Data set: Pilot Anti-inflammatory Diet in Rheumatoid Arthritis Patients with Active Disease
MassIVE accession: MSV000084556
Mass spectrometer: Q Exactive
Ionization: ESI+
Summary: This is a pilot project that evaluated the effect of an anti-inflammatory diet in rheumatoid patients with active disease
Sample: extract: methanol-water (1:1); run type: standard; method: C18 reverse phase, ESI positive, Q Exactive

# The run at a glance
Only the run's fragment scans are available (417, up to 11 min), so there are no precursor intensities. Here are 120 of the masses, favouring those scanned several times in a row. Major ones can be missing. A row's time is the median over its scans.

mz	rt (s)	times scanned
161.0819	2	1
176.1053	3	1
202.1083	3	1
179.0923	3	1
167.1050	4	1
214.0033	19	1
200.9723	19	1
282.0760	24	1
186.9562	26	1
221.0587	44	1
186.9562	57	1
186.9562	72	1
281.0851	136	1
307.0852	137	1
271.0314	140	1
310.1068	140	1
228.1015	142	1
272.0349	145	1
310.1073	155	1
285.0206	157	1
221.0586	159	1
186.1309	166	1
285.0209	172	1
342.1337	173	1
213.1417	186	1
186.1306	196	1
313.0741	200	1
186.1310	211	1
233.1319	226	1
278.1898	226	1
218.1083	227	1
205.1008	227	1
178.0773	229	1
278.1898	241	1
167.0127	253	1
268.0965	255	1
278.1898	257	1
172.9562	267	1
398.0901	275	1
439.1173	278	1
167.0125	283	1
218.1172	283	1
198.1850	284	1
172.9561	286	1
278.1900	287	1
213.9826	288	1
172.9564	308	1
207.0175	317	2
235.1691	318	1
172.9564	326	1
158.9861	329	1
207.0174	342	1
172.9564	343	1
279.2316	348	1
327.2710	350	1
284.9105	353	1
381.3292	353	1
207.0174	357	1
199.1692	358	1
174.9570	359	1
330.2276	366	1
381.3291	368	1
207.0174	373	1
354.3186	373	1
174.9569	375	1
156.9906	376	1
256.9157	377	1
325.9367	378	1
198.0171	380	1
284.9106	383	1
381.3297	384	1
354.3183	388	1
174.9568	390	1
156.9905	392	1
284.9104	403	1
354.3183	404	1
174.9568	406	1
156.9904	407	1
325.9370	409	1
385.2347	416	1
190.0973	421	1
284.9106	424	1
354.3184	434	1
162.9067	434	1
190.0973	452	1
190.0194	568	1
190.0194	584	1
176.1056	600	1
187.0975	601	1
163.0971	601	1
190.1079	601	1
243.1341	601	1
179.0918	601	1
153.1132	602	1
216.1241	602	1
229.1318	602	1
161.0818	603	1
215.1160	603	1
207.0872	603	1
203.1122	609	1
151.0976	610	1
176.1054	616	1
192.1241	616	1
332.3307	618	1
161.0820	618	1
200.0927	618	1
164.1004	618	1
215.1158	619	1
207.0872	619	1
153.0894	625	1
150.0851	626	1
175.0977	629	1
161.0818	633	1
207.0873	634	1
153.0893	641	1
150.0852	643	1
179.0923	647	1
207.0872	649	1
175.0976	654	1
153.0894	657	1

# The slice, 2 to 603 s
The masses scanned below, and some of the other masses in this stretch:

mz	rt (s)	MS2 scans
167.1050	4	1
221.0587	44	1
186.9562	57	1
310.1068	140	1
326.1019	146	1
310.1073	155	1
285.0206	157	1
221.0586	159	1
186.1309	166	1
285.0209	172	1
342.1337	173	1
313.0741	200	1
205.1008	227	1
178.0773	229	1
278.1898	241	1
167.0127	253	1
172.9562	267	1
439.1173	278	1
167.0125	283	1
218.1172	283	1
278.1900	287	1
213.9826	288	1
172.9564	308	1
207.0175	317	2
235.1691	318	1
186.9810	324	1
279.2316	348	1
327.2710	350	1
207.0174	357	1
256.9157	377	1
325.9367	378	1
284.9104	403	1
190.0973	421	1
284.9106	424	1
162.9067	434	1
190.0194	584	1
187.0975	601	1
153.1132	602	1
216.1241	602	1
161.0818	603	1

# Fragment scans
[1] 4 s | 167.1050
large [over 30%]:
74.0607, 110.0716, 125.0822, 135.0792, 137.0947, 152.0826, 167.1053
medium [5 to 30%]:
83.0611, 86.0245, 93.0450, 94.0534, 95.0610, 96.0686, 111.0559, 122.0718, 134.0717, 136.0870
Neutral losses: CH2O to 137.0947, CH4O to 135.0792.

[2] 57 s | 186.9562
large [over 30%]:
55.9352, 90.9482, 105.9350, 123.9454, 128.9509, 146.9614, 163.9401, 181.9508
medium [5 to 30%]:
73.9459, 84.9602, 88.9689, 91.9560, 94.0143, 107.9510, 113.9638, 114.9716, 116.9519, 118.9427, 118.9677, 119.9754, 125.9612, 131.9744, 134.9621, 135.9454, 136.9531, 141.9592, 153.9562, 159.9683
Reads as inorganic or metal-containing ion. Confidence 0.80.

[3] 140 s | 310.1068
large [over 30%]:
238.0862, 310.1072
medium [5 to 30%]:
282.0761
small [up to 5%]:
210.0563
Ion formula probably C18H16NO4+. Confidence 0.58.
Annotated peaks: 238.0862: C15H12NO2+ (loss of C3H4O2); 282.0761: C16H12NO4+ (loss of C2H4); 310.1072: C18H16NO4+ precursor

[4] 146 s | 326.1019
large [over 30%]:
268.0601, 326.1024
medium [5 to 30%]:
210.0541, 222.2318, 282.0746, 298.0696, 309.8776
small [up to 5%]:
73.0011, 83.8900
Tentative formulas, best first: C10H20N3O7S+ 0.44.

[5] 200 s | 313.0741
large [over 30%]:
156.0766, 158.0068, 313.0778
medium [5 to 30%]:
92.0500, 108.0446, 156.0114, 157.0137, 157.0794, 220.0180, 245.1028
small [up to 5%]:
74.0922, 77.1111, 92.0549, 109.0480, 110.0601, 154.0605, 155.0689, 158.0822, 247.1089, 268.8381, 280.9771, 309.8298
Not annotated.

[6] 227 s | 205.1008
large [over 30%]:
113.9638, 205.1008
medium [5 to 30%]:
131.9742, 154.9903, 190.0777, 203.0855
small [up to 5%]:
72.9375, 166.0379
Ion formula probably C16H13+. Possibly formed in the source.

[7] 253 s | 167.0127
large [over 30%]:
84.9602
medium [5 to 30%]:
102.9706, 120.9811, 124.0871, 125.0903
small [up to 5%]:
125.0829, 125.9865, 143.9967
Reads as inorganic or metal-containing ion. Confidence 0.80.

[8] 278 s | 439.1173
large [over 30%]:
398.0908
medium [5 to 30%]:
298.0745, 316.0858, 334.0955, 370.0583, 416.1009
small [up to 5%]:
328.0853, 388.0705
Tentative formulas, best first: C19H23N2O8S+ 0.67. Top candidate: [M+H]+ of C19H22N2O8S. Assuming C19H23N2O8S+: assigned ions: 398.0908 C17H20NO8S+, 370.0583 C15H16NO8S+, 334.0955 C13H20NO7S+, 328.0853 C14H18NO6S+, 316.0858 C13H18NO6S+, 298.0745 C13H16NO5S+.

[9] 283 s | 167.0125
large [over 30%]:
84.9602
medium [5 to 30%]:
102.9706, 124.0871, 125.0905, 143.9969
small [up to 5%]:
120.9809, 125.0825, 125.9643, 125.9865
Reads as inorganic or metal-containing ion. Confidence 0.80.

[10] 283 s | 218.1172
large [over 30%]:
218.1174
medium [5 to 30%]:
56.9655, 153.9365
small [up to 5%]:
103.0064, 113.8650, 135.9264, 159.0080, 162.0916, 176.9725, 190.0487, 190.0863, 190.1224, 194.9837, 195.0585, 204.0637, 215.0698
Ion formula probably C13H16NO2+. The call may need more than this one scan.

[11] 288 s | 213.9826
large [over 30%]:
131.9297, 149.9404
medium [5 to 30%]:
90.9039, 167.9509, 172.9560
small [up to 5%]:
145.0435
Reads as inorganic or metal-containing ion. Confidence 0.80.

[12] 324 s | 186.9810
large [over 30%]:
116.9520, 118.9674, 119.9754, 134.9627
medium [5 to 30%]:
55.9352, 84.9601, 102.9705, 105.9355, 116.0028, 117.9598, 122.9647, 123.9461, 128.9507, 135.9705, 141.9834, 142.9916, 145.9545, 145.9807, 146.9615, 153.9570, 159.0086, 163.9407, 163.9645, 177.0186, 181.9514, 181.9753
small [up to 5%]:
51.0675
Reads as inorganic or metal-containing ion. Confidence 0.80.

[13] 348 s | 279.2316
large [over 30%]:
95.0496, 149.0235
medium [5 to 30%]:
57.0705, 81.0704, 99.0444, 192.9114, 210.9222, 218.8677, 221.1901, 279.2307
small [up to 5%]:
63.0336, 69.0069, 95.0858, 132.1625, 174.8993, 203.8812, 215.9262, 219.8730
The ion is C18H31O2+. Confidence 0.98. Likely class: Fatty Acyls. This scan alone may not settle the call.
Annotated peaks: 57.0705: C4H9+; 81.0704: C6H9+; 95.0496: C6H7O+; 95.0858: C7H11+; 99.0444: C5H7O2+; 221.1901: C15H25O+ (loss of C3H6O); 279.2307: C18H31O2+ precursor

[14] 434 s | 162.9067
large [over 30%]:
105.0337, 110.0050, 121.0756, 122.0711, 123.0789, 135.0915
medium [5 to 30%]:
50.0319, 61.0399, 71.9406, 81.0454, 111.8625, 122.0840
Unknown.

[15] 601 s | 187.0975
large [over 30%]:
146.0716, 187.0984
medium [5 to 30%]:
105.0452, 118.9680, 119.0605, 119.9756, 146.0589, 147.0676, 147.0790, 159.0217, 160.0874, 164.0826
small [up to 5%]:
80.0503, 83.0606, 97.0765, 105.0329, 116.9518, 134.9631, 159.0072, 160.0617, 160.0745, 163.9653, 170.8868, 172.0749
Ion formula probably C10H11N4+. Confidence 0.79.
Annotated peaks: 80.0503: C5H6N+; 83.0606: C4H7N2+; 105.0452: C6H5N2+ (loss of C4H6N2); 119.0605: C7H7N2+ (loss of C3H4N2); 146.0589: C7H6N4+•; 146.0716: C8H8N3+ (loss of C2H3N); 147.0676: C7H7N4+ (loss of C3H4); 147.0790: C8H9N3+•; 160.0745: C8H8N4+•; 160.0874: C9H10N3+ (loss of HCN); 187.0984: C10H11N4+ precursor

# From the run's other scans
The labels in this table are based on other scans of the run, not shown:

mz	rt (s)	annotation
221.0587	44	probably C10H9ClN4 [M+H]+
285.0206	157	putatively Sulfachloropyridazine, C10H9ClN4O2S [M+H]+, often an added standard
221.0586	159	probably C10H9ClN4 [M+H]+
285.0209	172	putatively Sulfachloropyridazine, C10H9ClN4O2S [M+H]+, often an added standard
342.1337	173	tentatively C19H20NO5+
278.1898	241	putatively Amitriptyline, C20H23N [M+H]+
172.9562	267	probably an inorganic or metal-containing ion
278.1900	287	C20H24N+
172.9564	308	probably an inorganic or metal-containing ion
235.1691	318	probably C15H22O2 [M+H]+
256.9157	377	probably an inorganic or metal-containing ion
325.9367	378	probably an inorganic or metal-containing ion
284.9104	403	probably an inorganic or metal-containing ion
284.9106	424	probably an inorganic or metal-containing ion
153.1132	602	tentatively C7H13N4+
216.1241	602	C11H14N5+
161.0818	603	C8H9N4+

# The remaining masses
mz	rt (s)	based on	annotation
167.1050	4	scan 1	not assigned
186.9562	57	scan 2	probably an inorganic or metal-containing ion
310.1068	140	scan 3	tentatively C18H16NO4+
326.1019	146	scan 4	not assigned
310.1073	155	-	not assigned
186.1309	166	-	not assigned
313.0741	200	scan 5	not assigned
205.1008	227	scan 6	tentatively C16H13+
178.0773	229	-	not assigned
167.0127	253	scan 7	probably an inorganic or metal-containing ion
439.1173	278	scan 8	not assigned
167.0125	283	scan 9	probably an inorganic or metal-containing ion
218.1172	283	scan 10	tentatively C13H16NO2+
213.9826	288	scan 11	probably an inorganic or metal-containing ion
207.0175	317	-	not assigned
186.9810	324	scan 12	probably an inorganic or metal-containing ion
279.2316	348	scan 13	probably C18H31O2+
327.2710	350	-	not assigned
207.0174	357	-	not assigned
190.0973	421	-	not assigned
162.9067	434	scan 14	not assigned
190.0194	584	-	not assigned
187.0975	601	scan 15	tentatively C10H11N4+